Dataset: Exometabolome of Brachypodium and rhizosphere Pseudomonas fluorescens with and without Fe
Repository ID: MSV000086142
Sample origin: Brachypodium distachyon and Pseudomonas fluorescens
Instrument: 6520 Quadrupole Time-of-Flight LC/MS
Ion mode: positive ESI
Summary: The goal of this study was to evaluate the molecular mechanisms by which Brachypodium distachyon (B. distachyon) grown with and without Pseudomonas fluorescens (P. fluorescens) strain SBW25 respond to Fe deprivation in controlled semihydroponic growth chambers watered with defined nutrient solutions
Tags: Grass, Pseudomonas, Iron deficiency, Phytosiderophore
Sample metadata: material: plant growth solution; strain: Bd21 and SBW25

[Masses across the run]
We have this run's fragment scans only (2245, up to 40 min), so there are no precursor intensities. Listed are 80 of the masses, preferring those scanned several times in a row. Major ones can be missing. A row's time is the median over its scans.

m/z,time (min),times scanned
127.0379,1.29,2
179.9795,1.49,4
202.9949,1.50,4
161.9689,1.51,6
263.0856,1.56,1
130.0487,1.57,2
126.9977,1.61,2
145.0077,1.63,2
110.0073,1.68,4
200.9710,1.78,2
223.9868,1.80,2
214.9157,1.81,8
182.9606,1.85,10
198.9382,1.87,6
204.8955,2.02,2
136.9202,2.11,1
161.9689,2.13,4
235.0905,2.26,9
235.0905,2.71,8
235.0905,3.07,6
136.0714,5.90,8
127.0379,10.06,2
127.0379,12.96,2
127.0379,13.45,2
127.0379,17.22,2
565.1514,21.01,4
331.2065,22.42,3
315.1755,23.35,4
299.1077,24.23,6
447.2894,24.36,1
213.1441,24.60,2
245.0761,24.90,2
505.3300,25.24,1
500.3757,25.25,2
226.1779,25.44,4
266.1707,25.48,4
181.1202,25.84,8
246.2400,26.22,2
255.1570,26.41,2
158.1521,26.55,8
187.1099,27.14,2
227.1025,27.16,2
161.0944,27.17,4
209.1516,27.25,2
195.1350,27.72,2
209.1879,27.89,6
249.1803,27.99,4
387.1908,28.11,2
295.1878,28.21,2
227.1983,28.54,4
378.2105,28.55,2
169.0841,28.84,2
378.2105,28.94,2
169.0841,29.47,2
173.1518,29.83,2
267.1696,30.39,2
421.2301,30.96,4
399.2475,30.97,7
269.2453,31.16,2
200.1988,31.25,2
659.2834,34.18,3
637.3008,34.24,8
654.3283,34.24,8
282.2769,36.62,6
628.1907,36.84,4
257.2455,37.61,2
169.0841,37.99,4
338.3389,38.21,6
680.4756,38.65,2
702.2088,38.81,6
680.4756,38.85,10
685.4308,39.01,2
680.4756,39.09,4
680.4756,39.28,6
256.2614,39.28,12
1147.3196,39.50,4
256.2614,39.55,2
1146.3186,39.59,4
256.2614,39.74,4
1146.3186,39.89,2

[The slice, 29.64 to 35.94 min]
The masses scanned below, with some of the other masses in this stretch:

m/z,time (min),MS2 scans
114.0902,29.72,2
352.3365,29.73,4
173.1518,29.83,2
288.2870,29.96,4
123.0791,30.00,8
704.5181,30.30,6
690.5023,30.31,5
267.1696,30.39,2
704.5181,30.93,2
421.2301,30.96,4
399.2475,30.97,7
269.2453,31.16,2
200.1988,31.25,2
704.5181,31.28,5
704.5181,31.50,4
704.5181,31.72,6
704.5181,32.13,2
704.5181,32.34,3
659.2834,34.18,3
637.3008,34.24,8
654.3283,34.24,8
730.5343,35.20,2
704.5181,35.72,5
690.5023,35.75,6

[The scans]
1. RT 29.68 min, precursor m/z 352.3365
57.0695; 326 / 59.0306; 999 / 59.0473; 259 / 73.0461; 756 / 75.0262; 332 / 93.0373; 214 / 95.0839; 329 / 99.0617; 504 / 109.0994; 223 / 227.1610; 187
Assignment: By mass alone: 57.0695 C4H9+. No formula scored well. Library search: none.

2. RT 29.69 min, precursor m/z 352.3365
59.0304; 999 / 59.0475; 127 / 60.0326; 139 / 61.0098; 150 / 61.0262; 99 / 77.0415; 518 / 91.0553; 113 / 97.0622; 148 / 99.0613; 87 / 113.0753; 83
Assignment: No formula scored well. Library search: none.

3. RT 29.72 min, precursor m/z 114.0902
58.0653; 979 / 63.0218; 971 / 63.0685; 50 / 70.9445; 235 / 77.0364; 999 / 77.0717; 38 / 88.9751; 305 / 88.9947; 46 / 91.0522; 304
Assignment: Likely formula C6H11NO ([M+H]+, ion C6H12NO+). Much of the strong signal is not assigned to this ion.

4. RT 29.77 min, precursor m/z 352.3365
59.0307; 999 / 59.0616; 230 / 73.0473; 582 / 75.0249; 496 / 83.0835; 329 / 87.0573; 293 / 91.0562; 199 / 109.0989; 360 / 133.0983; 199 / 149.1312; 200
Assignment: By mass alone: 149.1312 C11H17+. No formula scored well. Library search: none.

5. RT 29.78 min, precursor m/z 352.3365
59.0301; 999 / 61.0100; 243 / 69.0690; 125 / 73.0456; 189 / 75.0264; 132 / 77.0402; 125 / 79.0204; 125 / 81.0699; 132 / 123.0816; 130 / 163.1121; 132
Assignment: By mass alone: 81.0699 C6H9+, 69.0690 C5H9+. No formula scored well. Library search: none.

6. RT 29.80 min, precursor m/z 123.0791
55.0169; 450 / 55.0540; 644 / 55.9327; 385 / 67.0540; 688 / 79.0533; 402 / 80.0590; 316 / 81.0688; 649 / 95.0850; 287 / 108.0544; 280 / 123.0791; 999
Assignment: Composition C8H11O+; not identified further.
Peak formulas, by exact mass:
  123.0791 C8H11O+ precursor
  95.0850 C7H11+ loss of CO
  81.0688 C6H9+ loss of C2H2O
  79.0533 C6H7+ loss of C2H4O
  67.0540 C5H7+ loss of C3H4O
  55.0540 C4H7+ loss of C4H4O
  55.0169 C3H3O+ loss of C5H8

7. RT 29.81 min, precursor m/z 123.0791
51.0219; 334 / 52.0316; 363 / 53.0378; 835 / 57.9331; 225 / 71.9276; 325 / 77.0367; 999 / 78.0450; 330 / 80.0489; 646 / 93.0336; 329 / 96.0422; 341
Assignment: Likely formula C8H10O ([M+H]+, ion C8H11O+). Much of the strong signal is not assigned to this ion.

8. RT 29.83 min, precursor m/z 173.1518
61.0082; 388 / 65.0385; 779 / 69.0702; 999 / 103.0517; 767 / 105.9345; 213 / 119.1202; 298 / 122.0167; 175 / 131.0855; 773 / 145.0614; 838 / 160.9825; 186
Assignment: Best ion formula, uncertain: C10H21O2+. Much of the strong signal is not assigned to this ion.

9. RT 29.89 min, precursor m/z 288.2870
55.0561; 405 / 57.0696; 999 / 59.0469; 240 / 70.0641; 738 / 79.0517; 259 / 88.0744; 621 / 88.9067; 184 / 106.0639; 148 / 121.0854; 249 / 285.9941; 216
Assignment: Likely formula C17H37NO2 ([M+H]+, ion C17H38NO2+).
Chance of each structure for C17H34O2 [M+NH4]+:
  0.16 Methyl hexadecanoate, CCCCCCCCCCCCCCCC(=O)OC
  0.07 FA 17:0, CCCCCCCCCCCCCCCCC(=O)O
  0.77 something else
Peak formulas, by exact mass:
  88.0744 C4H10NO+
  70.0641 C4H8N+
  57.0696 C4H9+

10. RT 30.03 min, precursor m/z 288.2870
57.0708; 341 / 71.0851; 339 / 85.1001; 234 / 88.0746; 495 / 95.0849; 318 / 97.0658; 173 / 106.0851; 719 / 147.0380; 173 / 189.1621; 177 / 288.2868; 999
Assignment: Composition C17H38NO2+; not identified further.
Peak formulas, by exact mass:
  288.2868 C17H38NO2+ precursor
  95.0849 C7H11+
  85.1001 C6H13+
  71.0851 C5H11+

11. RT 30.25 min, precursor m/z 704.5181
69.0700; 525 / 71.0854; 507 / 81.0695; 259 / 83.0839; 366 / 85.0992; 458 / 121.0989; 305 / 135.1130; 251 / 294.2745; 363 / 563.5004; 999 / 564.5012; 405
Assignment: phosphatidylethanolamine; PE 33:1; C38H74NO8P; [M+H]+.
Peak formulas, by exact mass:
  563.5004 C36H67O4+ loss of C2H8NO4P
  83.0839 C6H11+
  81.0695 C6H9+
  71.0854 C5H11+
  69.0700 C5H9+

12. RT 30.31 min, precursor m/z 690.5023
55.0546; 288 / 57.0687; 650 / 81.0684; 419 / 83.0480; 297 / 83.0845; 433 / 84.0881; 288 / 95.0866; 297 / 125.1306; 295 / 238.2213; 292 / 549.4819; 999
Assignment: [M+H]+ of PE 32:1, C37H72NO8P (rule-based lipid annotation). Only the total of carbons and double bonds is known.
Peak formulas, by exact mass:
  549.4819 C35H65O4+ loss of C2H8NO4P
  125.1306 C9H17+
  83.0845 C6H11+
  83.0480 C5H7O+
  81.0684 C6H9+
  57.0687 C4H9+
  55.0546 C4H7+

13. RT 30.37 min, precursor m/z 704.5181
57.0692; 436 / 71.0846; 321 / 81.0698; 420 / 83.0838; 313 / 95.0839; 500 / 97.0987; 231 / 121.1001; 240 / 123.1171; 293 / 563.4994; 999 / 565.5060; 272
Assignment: Level 3: PE 33:1 | C38H74NO8P | [M+H]+.
Peak formulas, by exact mass:
  563.4994 C36H67O4+ loss of C2H8NO4P
  121.1001 C9H13+
  95.0839 C7H11+
  83.0838 C6H11+
  81.0698 C6H9+
  71.0846 C5H11+
  57.0692 C4H9+

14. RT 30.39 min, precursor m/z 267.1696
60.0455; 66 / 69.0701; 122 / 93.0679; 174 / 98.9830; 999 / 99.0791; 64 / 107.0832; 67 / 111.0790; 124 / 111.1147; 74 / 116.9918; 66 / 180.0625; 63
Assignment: Likely formula C12H27O4P ([M+H]+, ion C12H28O4P+).
Chance of each structure for C12H27O4P [M+H]+:
  0.16 Tributyl phosphate, CCCCOP(=O)(OCCCC)OCCCC
  0.09 2-ethylhexyl 2-methylpropyl hydrogen phosphate, CCCCC(CC)COP(=O)(O)OCC(C)C
  0.05 butyl 2-ethylhexyl hydrogen phosphate, CCCCOP(=O)(O)OCC(CC)CCCC
  0.70 something else
Peak formulas, by exact mass:
  111.0790 C7H11O+
  99.0791 C6H11O+
  98.9830 H4O4P+ loss of C12H24
  69.0701 C5H9+

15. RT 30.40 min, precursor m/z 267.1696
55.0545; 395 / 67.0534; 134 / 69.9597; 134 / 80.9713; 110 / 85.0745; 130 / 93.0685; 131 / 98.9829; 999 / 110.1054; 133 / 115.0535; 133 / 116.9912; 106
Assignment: Composition C12H28O4P+; not identified further.
Chance of each structure for C12H27O4P [M+H]+:
  0.06 Triisobutyl phosphate, CC(C)COP(=O)(OCC(C)C)OCC(C)C
  0.04 Tributyl phosphate, CCCCOP(=O)(OCCCC)OCCCC
  0.90 something else
Peak formulas, by exact mass:
  98.9829 H4O4P+ loss of C12H24
  93.0685 C7H9+
  67.0534 C5H7+
  55.0545 C4H7+

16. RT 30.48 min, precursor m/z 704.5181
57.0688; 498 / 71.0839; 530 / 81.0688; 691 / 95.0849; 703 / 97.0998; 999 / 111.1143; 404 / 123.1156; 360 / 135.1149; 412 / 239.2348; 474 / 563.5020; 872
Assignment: Level 3: PE 33:1 | C38H74NO8P | [M+H]+.
Peak formulas, by exact mass:
  563.5020 C36H67O4+ loss of C2H8NO4P
  239.2348 C16H31O+
  135.1149 C10H15+
  123.1156 C9H15+
  97.0998 C7H13+
  95.0849 C7H11+
  81.0688 C6H9+
  71.0839 C5H11+
  57.0688 C4H9+

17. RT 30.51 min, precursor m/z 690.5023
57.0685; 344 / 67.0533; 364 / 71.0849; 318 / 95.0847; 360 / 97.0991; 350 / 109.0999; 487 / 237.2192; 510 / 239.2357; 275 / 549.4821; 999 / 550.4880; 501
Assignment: Fragments are those of a phosphatidylethanolamine. Mass fits PE 32:1, C37H72NO8P, as [M+H]+.
Peak formulas, by exact mass:
  550.4880 C31H69NO4P+ loss of C6H4O4
  549.4821 C35H65O4+ loss of C2H8NO4P
  239.2357 C16H31O+
  237.2192 C16H29O+
  109.0999 C8H13+
  95.0847 C7H11+
  71.0849 C5H11+
  67.0533 C5H7+
  57.0685 C4H9+

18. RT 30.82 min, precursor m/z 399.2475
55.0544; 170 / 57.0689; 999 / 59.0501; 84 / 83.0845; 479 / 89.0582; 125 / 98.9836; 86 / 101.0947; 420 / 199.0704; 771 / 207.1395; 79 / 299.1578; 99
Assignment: Tentative: Tri(butoxyethyl)phosphate (C18H39O7P, [M+H]+), CCCCOCCOP(=O)(OCCOCCCC)OCCOCCCC, or a close isomer.
Peak formulas, by exact mass:
  299.1578 C12H28O6P+ loss of C6H12O
  199.0704 C6H16O5P+
  101.0947 C6H13O+
  98.9836 H4O4P+
  89.0582 C4H9O2+
  83.0845 C6H11+
  57.0689 C4H9+
  55.0544 C4H7+

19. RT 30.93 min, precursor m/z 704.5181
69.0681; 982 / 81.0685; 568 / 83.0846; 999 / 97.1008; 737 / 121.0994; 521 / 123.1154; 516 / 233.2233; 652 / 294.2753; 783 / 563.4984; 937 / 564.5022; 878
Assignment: PE 33:1, C38H74NO8P, [M+H]+; phosphatidylethanolamine by its class-specific fragments.
Peak formulas, by exact mass:
  563.4984 C36H67O4+ loss of C2H8NO4P
  294.2753 C19H36NO+
  233.2233 C17H29+
  123.1154 C9H15+
  121.0994 C9H13+
  97.1008 C7H13+
  83.0846 C6H11+
  81.0685 C6H9+

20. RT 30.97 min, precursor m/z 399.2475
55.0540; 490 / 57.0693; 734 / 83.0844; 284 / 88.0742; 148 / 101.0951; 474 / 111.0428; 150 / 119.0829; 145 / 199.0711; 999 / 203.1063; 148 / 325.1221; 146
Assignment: C18H39O7P, seen as [M+H]+; assigned to Tri(butoxyethyl)phosphate, CCCCOCCOP(=O)(OCCOCCCC)OCCOCCCC.
Chance of each structure for C18H39O7P [M+H]+:
  0.91 Tri(butoxyethyl)phosphate, CCCCOCCOP(=O)(OCCOCCCC)OCCOCCCC
  0.09 something else
Peak formulas, by exact mass:
  203.1063 C13H15O2+
  199.0711 C6H16O5P+
  111.0428 C6H7O2+
  101.0951 C6H13O+ (*CCOCCCC)
  83.0844 C6H11+
  57.0693 C4H9+ (*CCCC)
  55.0540 C4H7+

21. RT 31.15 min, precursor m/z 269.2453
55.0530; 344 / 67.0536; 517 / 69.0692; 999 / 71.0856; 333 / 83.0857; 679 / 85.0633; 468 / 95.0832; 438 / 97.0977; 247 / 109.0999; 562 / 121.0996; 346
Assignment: Likely formula C17H32O2 ([M+H]+, ion C17H33O2+).
Peak formulas, by exact mass:
  121.0996 C9H13+
  109.0999 C8H13+ loss of C9H20O2
  85.0633 C5H9O+ loss of C12H24O
  83.0857 C6H11+ loss of C11H22O2
  71.0856 C5H11+ loss of C12H22O2
  69.0692 C5H9+
  67.0536 C5H7+
  55.0530 C4H7+

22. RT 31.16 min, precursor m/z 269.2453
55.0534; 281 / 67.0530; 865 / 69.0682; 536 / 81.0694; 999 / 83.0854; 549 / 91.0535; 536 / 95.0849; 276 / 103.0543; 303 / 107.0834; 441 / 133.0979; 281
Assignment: Composition C17H33O2+; not identified further.
Peak formulas, by exact mass:
  95.0849 C7H11+ loss of C10H22O2
  91.0535 C7H7+
  83.0854 C6H11+ loss of C11H22O2
  81.0694 C6H9+ loss of C11H24O2
  69.0682 C5H9+
  67.0530 C5H7+
  55.0534 C4H7+

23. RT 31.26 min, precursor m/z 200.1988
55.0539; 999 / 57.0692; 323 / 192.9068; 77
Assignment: Composition C12H26NO+; not identified further.
Peak formulas, by exact mass:
  57.0692 C4H9+ loss of C8H17NO
  55.0539 C4H7+ loss of C8H19NO

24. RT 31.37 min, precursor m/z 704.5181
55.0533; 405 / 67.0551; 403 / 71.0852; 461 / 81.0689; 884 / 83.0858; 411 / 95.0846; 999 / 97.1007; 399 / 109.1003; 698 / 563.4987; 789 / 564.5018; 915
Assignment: phosphatidylethanolamine; PE 33:1; C38H74NO8P; [M+H]+.
Peak formulas, by exact mass:
  563.4987 C36H67O4+ loss of C2H8NO4P
  109.1003 C8H13+
  97.1007 C7H13+
  95.0846 C7H11+
  83.0858 C6H11+
  81.0689 C6H9+
  71.0852 C5H11+
  55.0533 C4H7+

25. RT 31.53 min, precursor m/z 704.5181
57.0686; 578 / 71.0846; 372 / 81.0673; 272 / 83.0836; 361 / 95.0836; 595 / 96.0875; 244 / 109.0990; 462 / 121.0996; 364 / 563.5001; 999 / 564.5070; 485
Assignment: phosphatidylethanolamine; PE 33:1; C38H74NO8P; [M+H]+.
Peak formulas, by exact mass:
  564.5070 C32H71NO4P+ loss of C6H4O4
  563.5001 C36H67O4+ loss of C2H8NO4P
  121.0996 C9H13+
  95.0836 C7H11+
  71.0846 C5H11+
  57.0686 C4H9+

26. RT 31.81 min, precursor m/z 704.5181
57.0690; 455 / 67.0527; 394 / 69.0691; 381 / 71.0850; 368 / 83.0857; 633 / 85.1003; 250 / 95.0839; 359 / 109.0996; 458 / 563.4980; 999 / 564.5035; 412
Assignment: [M+H]+ of PE 33:1, C38H74NO8P (rule-based lipid annotation).
Peak formulas, by exact mass:
  563.4980 C36H67O4+ loss of C2H8NO4P
  109.0996 C8H13+
  95.0839 C7H11+
  85.1003 C6H13+
  83.0857 C6H11+
  71.0850 C5H11+
  69.0691 C5H9+
  67.0527 C5H7+
  57.0690 C4H9+

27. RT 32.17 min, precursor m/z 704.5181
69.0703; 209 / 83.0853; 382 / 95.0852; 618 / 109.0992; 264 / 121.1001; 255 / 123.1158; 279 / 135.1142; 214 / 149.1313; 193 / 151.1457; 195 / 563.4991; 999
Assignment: phosphatidylethanolamine; PE 33:1; C38H74NO8P; [M+H]+.
Peak formulas, by exact mass:
  563.4991 C36H67O4+ loss of C2H8NO4P
  149.1313 C11H17+
  123.1158 C9H15+
  121.1001 C9H13+
  109.0992 C8H13+
  95.0852 C7H11+
  83.0853 C6H11+
  69.0703 C5H9+

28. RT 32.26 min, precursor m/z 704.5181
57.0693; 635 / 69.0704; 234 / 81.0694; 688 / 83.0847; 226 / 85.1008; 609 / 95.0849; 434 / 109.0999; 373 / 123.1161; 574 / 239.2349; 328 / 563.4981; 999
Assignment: Level 3: PE 33:1 | C38H74NO8P | [M+H]+.
Peak formulas, by exact mass:
  563.4981 C36H67O4+ loss of C2H8NO4P
  239.2349 C16H31O+
  123.1161 C9H15+
  109.0999 C8H13+
  95.0849 C7H11+
  85.1008 C6H13+
  83.0847 C6H11+
  81.0694 C6H9+
  57.0693 C4H9+

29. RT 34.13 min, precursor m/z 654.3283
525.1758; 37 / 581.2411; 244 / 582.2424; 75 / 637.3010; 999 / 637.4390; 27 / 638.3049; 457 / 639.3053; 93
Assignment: Likely formula C33H50O8P2 ([M+NH4]+, ion C33H54NO8P2+). This scan alone may not settle the call.
Chance of each structure for C33H50O8P2 [M+NH4]+:
  0.29 CC(C)(C)c1ccc(OP2(=O)OCC3(CO2)COP(=O)(Oc2ccc(C(C)(C)C)cc2C(C)(C)C)OC3)c(C(C)(C)C)c1
  0.71 something else
Peak formulas, by exact mass:
  637.3010 C33H51O8P2+ loss of NH3
  581.2411 C29H43O8P2+ loss of C4H11N

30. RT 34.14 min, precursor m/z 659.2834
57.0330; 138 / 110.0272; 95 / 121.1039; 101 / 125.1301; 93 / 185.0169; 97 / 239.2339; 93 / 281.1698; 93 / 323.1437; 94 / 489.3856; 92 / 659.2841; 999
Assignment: Comes out with scan 29, and the two masses fit one molecule, C33H50O8P2, as [M+NH4]+ there and [M+Na]+ here. The ion is then C33H50NaO8P2+.
Peak formulas, by exact mass:
  659.2841 C33H50NaO8P2+ precursor
  281.1698 C14H26NaO4+
  239.2339 C16H31O+
  57.0330 C3H5O+

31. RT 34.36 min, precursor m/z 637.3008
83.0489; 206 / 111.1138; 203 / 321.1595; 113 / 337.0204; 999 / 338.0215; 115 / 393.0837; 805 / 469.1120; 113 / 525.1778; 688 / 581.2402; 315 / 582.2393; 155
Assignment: This mass peaks at the same time as that of scan 29, and the two masses fit one molecule, C33H50O8P2, as [M+NH4]+ there and [M+H]+ here. That would make the ion C33H51O8P2+.
Chance of each structure for C33H50O8P2 [M+H]+:
  0.35 CC(C)(C)c1ccc(OP2(=O)OCC3(CO2)COP(=O)(Oc2ccc(C(C)(C)C)cc2C(C)(C)C)OC3)c(C(C)(C)C)c1
  0.65 something else
Peak formulas, by exact mass:
  581.2402 C29H43O8P2+ loss of C4H8
  525.1778 C25H35O8P2+ loss of C8H16
  469.1120 C21H27O8P2+ loss of C12H24
  393.0837 C15H23O8P2+
  337.0204 C11H15O8P2+
  83.0489 C5H7O+

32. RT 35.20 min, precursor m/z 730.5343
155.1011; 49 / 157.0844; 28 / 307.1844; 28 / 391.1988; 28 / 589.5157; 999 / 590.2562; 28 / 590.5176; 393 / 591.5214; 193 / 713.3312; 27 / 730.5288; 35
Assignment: Level 3: PE 35:2 | C40H76NO8P | [M+H]+.
Peak formulas, by exact mass:
  730.5288 C40H77NO8P+ precursor
  589.5157 C38H69O4+ loss of C2H8NO4P

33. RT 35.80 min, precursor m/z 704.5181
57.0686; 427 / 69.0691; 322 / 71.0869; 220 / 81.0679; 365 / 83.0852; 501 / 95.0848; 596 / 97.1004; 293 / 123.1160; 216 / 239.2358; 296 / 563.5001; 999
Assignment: [M+H]+ of PE 33:1, C38H74NO8P (rule-based lipid annotation).
Peak formulas, by exact mass:
  563.5001 C36H67O4+ loss of C2H8NO4P
  239.2358 C16H31O+
  123.1160 C9H15+
  97.1004 C7H13+
  95.0848 C7H11+
  83.0852 C6H11+
  69.0691 C5H9+
  57.0686 C4H9+

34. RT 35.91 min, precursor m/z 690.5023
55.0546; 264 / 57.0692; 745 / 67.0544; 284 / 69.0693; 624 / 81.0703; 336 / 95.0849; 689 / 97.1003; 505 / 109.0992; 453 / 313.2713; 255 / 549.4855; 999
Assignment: [M+H]+ of PE 32:1, C37H72NO8P (rule-based lipid annotation).
Peak formulas, by exact mass:
  549.4855 C35H65O4+ loss of C2H8NO4P
  313.2713 C19H37O3+
  109.0992 C8H13+
  97.1003 C7H13+
  95.0849 C7H11+
  69.0693 C5H9+
  67.0544 C5H7+
  57.0692 C4H9+
  55.0546 C4H7+

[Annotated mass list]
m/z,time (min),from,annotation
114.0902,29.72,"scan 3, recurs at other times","probably C6H11NO [M+H]+ (the spectrum may be mixed) (perhaps background, or a peak's tail)"
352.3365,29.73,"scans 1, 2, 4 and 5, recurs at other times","unknown (perhaps background, or a peak's tail)"
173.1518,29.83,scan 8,tentatively C10H21O2+ (the spectrum may be mixed)
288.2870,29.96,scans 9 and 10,probably C17H37NO2 [M+H]+
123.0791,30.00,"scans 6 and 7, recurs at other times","probably C8H10O [M+H]+ (the spectrum may be mixed) (perhaps background, or a peak's tail)"
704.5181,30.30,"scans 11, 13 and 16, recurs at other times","PE 33:1, C38H74NO8P [M+H]+ (perhaps background, or a peak's tail)"
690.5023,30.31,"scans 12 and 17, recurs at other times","PE 32:1, C37H72NO8P [M+H]+ (perhaps background, or a peak's tail)"
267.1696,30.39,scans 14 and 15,probably C12H27O4P [M+H]+
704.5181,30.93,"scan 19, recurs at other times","PE 33:1, C38H74NO8P [M+H]+ (perhaps background, or a peak's tail)"
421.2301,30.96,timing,"probably [M+Na]+ of the molecule that gives 399.2475 (Tri(butoxyethyl)phosphate), usually a lab contaminant"
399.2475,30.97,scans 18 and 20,"Tri(butoxyethyl)phosphate, C18H39O7P [M+H]+, usually a lab contaminant"
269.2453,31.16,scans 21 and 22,probably C17H32O2 [M+H]+
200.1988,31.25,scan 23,C12H26NO+
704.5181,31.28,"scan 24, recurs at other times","PE 33:1, C38H74NO8P [M+H]+ (perhaps background, or a peak's tail)"
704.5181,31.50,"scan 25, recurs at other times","PE 33:1, C38H74NO8P [M+H]+ (perhaps background, or a peak's tail)"
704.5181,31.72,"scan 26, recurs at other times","PE 33:1, C38H74NO8P [M+H]+ (perhaps background, or a peak's tail)"
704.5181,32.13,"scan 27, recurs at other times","PE 33:1, C38H74NO8P [M+H]+ (perhaps background, or a peak's tail)"
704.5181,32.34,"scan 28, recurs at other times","PE 33:1, C38H74NO8P [M+H]+ (perhaps background, or a peak's tail)"
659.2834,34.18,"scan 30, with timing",probably [M+Na]+ of the molecule that gives 637.3008 (C33H50O8P2)
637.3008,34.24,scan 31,probably C33H50O8P2 [M+H]+
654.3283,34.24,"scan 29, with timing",probably [M+NH4]+ of the molecule that gives 637.3008 (C33H50O8P2)
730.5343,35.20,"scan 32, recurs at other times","PE 35:2, C40H76NO8P [M+H]+ (perhaps background, or a peak's tail)"
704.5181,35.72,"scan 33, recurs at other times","PE 33:1, C38H74NO8P [M+H]+ (perhaps background, or a peak's tail)"
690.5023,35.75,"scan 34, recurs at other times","PE 32:1, C37H72NO8P [M+H]+ (perhaps background, or a peak's tail)"

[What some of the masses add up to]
- At 30.97 min, 2 masses probably come from one molecule, Tri(butoxyethyl)phosphate (C18H39O7P), usually a lab contaminant: 399.2475 [M+H]+ and 421.2301 [M+Na]+.
- At 34.24 min, 3 masses probably come from one molecule, C33H50O8P2: 637.3008 [M+H]+, 659.2834 [M+Na]+ and 654.3283 [M+NH4]+.